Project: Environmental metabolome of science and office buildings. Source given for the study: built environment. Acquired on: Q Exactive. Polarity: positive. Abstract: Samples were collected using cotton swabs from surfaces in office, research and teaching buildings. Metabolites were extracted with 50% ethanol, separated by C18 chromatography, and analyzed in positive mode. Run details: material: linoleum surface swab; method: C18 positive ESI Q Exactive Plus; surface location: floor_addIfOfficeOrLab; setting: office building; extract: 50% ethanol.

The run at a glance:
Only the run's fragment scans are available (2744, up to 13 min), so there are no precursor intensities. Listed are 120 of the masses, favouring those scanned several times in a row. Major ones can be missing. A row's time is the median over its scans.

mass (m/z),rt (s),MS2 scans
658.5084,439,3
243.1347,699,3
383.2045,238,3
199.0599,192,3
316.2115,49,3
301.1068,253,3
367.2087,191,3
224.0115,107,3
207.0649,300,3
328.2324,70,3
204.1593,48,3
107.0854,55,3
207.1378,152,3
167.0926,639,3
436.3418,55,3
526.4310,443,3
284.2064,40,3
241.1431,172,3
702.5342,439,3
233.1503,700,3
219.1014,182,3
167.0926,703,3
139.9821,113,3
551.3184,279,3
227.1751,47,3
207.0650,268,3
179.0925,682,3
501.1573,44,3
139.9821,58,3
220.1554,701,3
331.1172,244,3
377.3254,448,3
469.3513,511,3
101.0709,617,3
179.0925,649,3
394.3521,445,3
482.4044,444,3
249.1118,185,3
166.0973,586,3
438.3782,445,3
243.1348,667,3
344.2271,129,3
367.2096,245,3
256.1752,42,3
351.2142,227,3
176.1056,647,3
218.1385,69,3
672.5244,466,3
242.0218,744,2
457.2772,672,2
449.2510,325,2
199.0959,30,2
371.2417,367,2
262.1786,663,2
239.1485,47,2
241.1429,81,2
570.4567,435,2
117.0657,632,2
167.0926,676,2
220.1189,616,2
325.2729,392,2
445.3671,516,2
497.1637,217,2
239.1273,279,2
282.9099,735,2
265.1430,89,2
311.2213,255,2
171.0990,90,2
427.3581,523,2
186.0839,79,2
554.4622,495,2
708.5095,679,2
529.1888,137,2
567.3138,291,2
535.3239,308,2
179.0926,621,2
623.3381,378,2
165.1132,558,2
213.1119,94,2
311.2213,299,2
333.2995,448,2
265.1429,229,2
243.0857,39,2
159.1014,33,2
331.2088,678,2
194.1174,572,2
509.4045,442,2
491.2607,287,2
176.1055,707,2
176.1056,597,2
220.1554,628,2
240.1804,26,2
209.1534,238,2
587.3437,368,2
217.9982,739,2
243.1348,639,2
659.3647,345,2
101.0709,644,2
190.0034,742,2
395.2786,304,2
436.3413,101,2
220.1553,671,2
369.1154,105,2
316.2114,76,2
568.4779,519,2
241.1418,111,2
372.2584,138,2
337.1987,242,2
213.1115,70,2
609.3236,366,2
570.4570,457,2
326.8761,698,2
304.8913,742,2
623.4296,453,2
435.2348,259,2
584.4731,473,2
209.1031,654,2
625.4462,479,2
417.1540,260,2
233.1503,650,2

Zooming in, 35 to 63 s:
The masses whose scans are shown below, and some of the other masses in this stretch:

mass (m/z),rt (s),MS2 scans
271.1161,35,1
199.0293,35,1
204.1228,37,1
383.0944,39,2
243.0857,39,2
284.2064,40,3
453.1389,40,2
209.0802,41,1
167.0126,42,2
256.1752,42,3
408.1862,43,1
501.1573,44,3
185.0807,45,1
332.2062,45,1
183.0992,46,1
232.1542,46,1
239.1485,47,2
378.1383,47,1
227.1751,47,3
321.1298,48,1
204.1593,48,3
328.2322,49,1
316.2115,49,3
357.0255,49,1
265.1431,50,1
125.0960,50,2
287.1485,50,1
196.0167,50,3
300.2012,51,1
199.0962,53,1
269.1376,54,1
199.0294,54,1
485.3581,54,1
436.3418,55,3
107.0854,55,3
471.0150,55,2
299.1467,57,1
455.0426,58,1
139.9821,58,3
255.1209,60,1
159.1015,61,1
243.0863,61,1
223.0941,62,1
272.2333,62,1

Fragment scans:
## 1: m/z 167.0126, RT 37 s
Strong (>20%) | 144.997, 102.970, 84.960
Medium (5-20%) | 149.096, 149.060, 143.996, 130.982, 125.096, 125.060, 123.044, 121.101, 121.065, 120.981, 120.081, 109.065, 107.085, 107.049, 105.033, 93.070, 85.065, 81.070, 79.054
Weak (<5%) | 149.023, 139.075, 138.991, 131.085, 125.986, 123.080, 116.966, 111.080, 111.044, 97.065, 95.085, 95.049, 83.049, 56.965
Likely inorganic or metal-containing ion. A better scan would help confirm this. (p = 0.78)

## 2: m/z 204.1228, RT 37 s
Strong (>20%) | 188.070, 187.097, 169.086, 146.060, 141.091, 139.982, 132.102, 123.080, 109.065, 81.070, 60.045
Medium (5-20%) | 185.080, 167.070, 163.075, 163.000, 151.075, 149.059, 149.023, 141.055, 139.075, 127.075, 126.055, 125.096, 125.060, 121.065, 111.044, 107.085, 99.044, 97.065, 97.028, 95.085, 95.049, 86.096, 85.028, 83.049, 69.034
The ion is C9H18NO4+. (p = 0.99).
Assigned peaks: 69.034 C4H5O+; 81.070 C6H9+; 83.049 C5H7O+; 85.028 C4H5O2+; 95.049 C6H7O+; 95.085 C7H11+; 97.028 C5H5O2+; 97.065 C6H9O+; 99.044 C5H7O2+; 107.085 C8H11+; 109.065 C7H9O+; 111.044 C6H7O2+; 121.065 C8H9O+; 123.080 C8H11O+; 125.060 C7H9O2+; 125.096 C8H13O+ (CH5NO3 lost); 127.075 C7H11O2+ (C2H7NO2 lost); 139.075 C8H11O2+; 141.055 C7H9O3+; 141.091 C8H13O2+ (CH5NO2 lost); 151.075 C9H11O2+ (2 H2O + NH3 lost); 169.086 C9H13O3+ (H2O + NH3 lost); 187.097 C9H15O4+ (NH3 lost)

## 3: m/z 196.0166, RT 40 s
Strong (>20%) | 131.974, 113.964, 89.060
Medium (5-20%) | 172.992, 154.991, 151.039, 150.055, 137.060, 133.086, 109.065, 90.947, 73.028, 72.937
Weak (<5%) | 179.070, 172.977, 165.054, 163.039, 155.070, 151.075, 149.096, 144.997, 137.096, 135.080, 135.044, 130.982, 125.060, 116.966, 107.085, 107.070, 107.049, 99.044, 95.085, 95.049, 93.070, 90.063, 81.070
Likely metal adduct ion. (p = 0.68)

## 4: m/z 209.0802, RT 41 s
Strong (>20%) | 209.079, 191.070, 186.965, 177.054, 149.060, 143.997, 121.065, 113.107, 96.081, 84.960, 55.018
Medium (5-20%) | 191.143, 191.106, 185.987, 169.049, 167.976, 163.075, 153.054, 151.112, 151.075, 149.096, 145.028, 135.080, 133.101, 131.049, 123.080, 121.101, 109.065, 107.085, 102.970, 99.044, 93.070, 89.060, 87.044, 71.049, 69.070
Best ion formula, uncertain: C11H13O4+. (p = 0.54).
Assigned peaks: 55.018 C3H3O+; 69.070 C5H9+; 71.049 C4H7O+; 87.044 C4H7O2+; 89.060 C4H9O2+; 93.070 C7H9+; 99.044 C5H7O2+; 107.085 C8H11+; 109.065 C7H9O+; 121.065 C8H9O+ (C3H4O3 lost); 121.101 C9H13+ (C2O4 lost); 123.080 C8H11O+ (C3H2O3 lost); 131.049 C9H7O+ (C2H6O3 lost); 135.080 C9H11O+ (C2H2O3 lost); 145.028 C9H5O2+; 149.060 C9H9O2+ (C2H4O2 lost); 151.075 C9H11O2+ (C2H2O2 lost); 153.054 C8H9O3+ (C3H4O lost); 163.075 C10H11O2+ (CH2O2 lost); 169.049 C8H9O4+ (C3H4 lost); 177.054 C10H9O3+ (CH4O lost); 191.070 C11H11O3+ (H2O lost); 209.079 C11H13O4+ (precursor)

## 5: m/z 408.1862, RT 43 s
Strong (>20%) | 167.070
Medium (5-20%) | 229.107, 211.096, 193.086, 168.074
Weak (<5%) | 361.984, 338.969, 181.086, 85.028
[M+NH4]+ of C17H26O10; a weak lead is COc1cc(CC(O)CO)cc(OC)c1OC1OC(CO)C(O)C(O)C1O or something close to it. (p = 0.53).
Assigned peaks: 167.070 C9H11O3+; 193.086 C11H13O3+; 211.096 C11H15O4+; 229.107 C11H17O5+

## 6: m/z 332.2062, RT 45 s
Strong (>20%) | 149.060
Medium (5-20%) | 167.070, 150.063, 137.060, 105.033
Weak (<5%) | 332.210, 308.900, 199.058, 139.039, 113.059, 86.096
Ion C16H30NO6+, likely [M+NH4]+ of C16H26O6; structure open. A better scan would help confirm this. (p = 0.72).
Assigned peaks: 105.033 C7H5O+; 137.060 C8H9O2+; 149.060 C9H9O2+; 167.070 C9H11O3+; 332.210 C16H30NO6+ (precursor)

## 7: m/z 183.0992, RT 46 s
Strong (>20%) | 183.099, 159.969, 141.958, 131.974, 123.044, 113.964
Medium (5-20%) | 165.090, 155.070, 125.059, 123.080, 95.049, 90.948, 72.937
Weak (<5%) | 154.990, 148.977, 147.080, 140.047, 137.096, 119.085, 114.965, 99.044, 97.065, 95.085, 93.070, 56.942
Best ion formula, uncertain: C6H11N6O+. A better scan would help confirm this. Much of the strong signal is not assigned to this ion.

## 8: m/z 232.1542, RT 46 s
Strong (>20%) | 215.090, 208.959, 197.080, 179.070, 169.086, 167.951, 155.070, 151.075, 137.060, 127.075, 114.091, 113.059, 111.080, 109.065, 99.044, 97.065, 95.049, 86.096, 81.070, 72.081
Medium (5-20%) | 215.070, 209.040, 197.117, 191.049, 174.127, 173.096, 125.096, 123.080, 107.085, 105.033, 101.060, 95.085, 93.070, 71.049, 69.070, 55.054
Best ion formula, uncertain: C11H22NO4+. (p = 0.81).
Assigned peaks: 55.054 C4H7+; 69.070 C5H9+; 71.049 C4H7O+; 81.070 C6H9+; 93.070 C7H9+; 95.049 C6H7O+; 95.085 C7H11+; 97.065 C6H9O+; 99.044 C5H7O2+; 101.060 C5H9O2+; 105.033 C7H5O+; 107.085 C8H11+; 109.065 C7H9O+; 111.080 C7H11O+; 113.059 C6H9O2+; 123.080 C8H11O+; 125.096 C8H13O+; 127.075 C7H11O2+; 137.060 C8H9O2+; 151.075 C9H11O2+; 155.070 C8H11O3+; 169.086 C9H13O3+; 197.117 C11H17O3+ (H2O + NH3 lost)

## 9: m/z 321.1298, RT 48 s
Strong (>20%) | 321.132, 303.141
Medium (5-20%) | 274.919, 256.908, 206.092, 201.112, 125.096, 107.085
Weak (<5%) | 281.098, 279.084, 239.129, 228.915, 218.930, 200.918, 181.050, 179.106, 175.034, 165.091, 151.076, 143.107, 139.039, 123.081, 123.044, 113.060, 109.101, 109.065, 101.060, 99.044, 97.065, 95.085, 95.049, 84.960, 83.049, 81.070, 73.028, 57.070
Best ion formula, uncertain: C15H22NaO6+. A better scan would help confirm this.

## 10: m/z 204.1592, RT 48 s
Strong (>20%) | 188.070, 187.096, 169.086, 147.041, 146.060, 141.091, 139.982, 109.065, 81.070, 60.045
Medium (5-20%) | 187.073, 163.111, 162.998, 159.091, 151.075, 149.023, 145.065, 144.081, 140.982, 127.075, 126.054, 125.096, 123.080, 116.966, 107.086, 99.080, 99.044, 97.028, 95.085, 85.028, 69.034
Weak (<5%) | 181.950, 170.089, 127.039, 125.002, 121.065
Best ion formula, uncertain: C10H22NO3+. This spectrum alone may not be enough to confirm it. Much of the strong signal is not assigned to this ion.

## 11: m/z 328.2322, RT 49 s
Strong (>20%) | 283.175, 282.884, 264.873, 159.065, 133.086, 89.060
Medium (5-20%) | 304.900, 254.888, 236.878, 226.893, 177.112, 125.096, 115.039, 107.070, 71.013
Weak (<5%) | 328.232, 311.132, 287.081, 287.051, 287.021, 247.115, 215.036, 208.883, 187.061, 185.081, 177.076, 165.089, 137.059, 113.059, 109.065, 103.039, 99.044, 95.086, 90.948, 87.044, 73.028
Best ion formula, uncertain: C14H34NO7+. A better scan would help confirm this. (p = 0.67).
Possible structures for C14H30O7 [M+NH4]+ (probability): CCOCCOCCOCCOCCOCCOCCO, p=0.18; CCC(O)COCCOCCOCCOCCOCCO, p=0.04; other, p=0.78
Assigned peaks: 71.013 C3H3O2+; 73.028 C3H5O2+; 89.060 C4H9O2+; 95.086 C7H11+; 99.044 C5H7O2+; 107.070 C4H11O3+; 115.039 C5H7O3+; 125.096 C8H13O+; 133.086 C6H13O3+; 137.059 C8H9O2+; 159.065 C7H11O4+; 177.112 C8H17O4+; 283.175 C12H27O7+ (C2H7N lost); 328.232 C14H34NO7+ (precursor)

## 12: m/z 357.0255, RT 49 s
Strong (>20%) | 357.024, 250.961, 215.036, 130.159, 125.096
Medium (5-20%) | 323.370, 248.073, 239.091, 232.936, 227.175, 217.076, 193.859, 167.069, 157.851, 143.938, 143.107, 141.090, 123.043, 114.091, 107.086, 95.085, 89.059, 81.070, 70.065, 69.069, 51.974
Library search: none. Formula: undetermined. By mass alone: 143.107 C8H15O2+, 130.159 C8H20N+, 125.096 C8H13O+, 114.091 C6H12NO+, 107.086 C8H11+, 95.085 C7H11+, 89.059 C4H9O2+, 81.070 C6H9+, 70.065 C4H8N+, 69.069 C5H9+.

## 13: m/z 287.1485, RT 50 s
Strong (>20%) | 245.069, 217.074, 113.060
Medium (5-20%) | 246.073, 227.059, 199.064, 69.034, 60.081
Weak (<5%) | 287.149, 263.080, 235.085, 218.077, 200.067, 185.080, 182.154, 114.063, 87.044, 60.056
[M+H]+ of C14H22O6, probably C=C(C)C(=O)OCCOCCOCCOC(=O)C(=C)C. (p = 0.74).
Possible structures for C14H22O6 [M+H]+ (probability): C=C(C)C(=O)OCCOCCOCCOC(=O)C(=C)C, p=0.74; other, p=0.26
Assigned peaks: 69.034 C4H5O+ from *C(=O)C(=C)C; 113.060 C6H9O2+ from *CCOC(=O)C(=C)C; 287.149 C14H23O6+ (precursor)

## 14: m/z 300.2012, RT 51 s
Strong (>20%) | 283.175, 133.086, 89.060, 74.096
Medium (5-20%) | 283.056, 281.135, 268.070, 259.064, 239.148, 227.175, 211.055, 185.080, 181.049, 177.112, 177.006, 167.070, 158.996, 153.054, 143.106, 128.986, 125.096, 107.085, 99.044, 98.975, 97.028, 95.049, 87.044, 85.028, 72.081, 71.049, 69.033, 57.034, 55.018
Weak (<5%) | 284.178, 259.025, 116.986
Best ion formula, uncertain: C12H30NO7+. (p = 0.86).
Assigned peaks: 55.018 C3H3O+; 57.034 C3H5O+; 69.033 C4H5O+; 71.049 C4H7O+; 85.028 C4H5O2+; 87.044 C4H7O2+; 89.060 C4H9O2+; 95.049 C6H7O+; 97.028 C5H5O2+; 99.044 C5H7O2+; 107.085 C8H11+; 125.096 C8H13O+; 133.086 C6H13O3+; 143.106 C8H15O2+; 153.054 C8H9O3+; 239.148 C10H23O6+ (C2H7NO lost); 283.175 C12H27O7+ (NH3 lost)

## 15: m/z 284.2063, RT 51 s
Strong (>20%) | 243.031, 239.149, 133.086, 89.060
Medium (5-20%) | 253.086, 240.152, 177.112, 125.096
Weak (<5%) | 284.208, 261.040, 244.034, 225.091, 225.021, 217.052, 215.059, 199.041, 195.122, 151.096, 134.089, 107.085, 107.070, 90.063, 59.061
Ion C12H30NO6+, likely [M+NH4]+ of C12H26O6; structure open. (p = 0.83). Class: Organooxygen compounds.
Possible structures for C12H26O6 [M+NH4]+ (probability): 3,6,9,12,15-Pentaoxaheptadecan-1-ol, CCOCCOCCOCCOCCOCCO, p=0.30; other, p=0.70
Assigned peaks: 89.060 C4H9O2+; 125.096 C8H13O+; 133.086 C6H13O3+; 151.096 C6H15O4+; 239.149 C10H23O6+ (C2H7N lost); 284.208 C12H30NO6+ (precursor)

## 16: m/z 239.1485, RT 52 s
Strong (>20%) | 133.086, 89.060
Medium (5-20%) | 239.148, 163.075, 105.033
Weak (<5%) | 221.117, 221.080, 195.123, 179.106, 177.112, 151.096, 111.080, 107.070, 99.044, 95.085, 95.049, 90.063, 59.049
Likely pentaethylene glycol, OCCOCCOCCOCCOCCO or a close isomer (C10H22O6, [M+H]+). (p = 0.71). Class: Organooxygen compounds.
Possible structures for C10H22O6 [M+H]+ (probability): pentaethylene glycol, OCCOCCOCCOCCOCCO, p=0.39; other, p=0.61
Assigned peaks: 89.060 C4H9O2+; 105.033 C7H5O+; 133.086 C6H13O3+; 177.112 C8H17O4+ (C2H6O2 lost); 195.123 C8H19O5+ (C2H4O lost); 239.148 C10H23O6+ (precursor)

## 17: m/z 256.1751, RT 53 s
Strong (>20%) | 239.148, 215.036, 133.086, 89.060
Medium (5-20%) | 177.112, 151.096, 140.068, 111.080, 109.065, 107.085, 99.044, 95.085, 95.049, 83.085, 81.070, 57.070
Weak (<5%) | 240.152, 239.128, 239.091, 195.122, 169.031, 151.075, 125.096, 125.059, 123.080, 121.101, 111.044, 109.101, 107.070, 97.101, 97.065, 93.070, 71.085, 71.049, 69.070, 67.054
Comes out with scan 16, and together they fit one molecule, C10H22O6, as [M+H]+ there and [M+NH4]+ here. [M+NH4]+ of C10H22O6; best candidate, uncertain: pentaethylene glycol, OCCOCCOCCOCCOCCO. (p = 0.63).
Possible structures for C10H22O6 [M+NH4]+ (probability): pentaethylene glycol, OCCOCCOCCOCCOCCO, p=0.63; other, p=0.37
Assigned peaks: 57.070 C4H9+; 69.070 C5H9+; 71.049 C4H7O+; 81.070 C6H9+; 83.085 C6H11+; 89.060 C4H9O2+; 95.049 C6H7O+; 95.085 C7H11+; 97.065 C6H9O+; 99.044 C5H7O2+; 107.085 C8H11+; 109.065 C7H9O+; 109.101 C8H13+; 111.080 C7H11O+; 123.080 C8H11O+; 125.096 C8H13O+; 133.086 C6H13O3+; 151.096 C6H15O4+; 177.112 C8H17O4+; 195.122 C8H19O5+ (C2H7NO lost); 239.148 C10H23O6+ (NH3 lost)

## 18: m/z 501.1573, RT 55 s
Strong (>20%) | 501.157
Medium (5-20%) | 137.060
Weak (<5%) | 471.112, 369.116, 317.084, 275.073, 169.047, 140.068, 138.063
[M+Na]+ of C20H30O13; a weak lead is Kelampayoside A, COc1cc(OC2OC(COC3OCC(O)(CO)C3O)C(O)C(O)C2O)cc(OC)c1OC or something close to it. (p = 0.67).
Possible structures for C20H30O13 [M+Na]+ (probability): Kelampayoside A, COc1cc(OC2OC(COC3OCC(O)(CO)C3O)C(O)C(O)C2O)cc(OC)c1OC, p=0.15; COc1cc(OC2OC(COC3OCC(O)C(O)C3O)C(O)C(O)C2O)cc(OC)c1OC, p=0.04; other, p=0.81
Assigned peaks: 137.060 C8H9O2+; 169.047 C6H10NaO4+; 317.084 C11H18NaO9+; 369.116 C15H22NaO9+; 471.112 C18H24NaO13+ (C2H6 lost); 501.157 C20H30NaO13+ (precursor)

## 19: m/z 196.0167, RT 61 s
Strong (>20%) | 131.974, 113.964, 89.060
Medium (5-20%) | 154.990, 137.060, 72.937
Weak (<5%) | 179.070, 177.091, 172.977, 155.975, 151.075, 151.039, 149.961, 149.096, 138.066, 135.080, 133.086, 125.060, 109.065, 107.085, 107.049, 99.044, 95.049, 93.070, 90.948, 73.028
Reads as iron adduct ion (FeC6H10N3O+). (p = 0.73)

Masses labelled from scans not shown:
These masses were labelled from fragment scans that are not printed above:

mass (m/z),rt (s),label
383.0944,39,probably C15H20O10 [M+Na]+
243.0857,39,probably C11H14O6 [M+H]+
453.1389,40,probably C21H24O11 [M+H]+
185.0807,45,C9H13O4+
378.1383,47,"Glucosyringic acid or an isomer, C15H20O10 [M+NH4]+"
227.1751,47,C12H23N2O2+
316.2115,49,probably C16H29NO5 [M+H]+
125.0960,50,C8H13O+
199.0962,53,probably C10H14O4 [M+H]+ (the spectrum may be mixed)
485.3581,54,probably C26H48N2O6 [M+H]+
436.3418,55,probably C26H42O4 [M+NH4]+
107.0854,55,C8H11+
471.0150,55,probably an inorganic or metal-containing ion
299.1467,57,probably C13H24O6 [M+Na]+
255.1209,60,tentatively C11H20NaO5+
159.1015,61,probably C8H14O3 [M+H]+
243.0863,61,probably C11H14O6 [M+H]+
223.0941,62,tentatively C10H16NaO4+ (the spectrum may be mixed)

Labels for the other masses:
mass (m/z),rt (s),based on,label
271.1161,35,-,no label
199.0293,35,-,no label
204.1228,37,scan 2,C9H18NO4+
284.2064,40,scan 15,probably C12H26O6 [M+NH4]+
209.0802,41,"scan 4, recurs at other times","tentatively C11H13O4+ (perhaps background, or a peak's tail)"
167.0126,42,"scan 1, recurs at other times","probably an inorganic or metal-containing ion (perhaps background, or a peak's tail)"
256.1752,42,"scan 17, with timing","probably [M+NH4]+ of the molecule that gives 239.1485 (likely pentaethylene glycol or an isomer), usually a lab contaminant"
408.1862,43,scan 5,"tentatively COc1cc(CC(O)CO)cc(OC)c1OC1OC(CO)C(O)C(O)C1O or an isomer, C17H26O10 [M+NH4]+"
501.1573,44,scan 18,"tentatively Kelampayoside A or an isomer, C20H30O13 [M+Na]+"
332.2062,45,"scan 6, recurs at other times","probably C16H26O6 [M+NH4]+ (perhaps background, or a peak's tail)"
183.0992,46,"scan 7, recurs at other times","tentatively C6H11N6O+ (the spectrum may be mixed) (perhaps background, or a peak's tail)"
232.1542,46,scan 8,tentatively C11H22NO4+
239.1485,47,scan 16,"likely pentaethylene glycol or an isomer, C10H22O6 [M+H]+, usually a lab contaminant"
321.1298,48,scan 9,tentatively C15H22NaO6+
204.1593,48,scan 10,tentatively C10H22NO3+ (the spectrum may be mixed)
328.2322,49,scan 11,tentatively C14H34NO7+
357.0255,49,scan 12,no label
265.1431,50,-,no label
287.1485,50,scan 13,"likely C=C(C)C(=O)OCCOCCOCCOC(=O)C(=C)C, C14H22O6 [M+H]+, usually a lab contaminant"
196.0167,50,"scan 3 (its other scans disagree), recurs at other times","probably a metal adduct ion (perhaps background, or a peak's tail)"
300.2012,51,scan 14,tentatively C12H30NO7+
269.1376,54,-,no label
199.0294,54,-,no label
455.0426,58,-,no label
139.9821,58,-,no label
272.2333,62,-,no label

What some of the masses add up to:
- At 47 s, 2 masses probably come from one molecule, likely pentaethylene glycol or an isomer (C10H22O6), usually a lab contaminant: 239.1485 [M+H]+ and 256.1752 [M+NH4]+.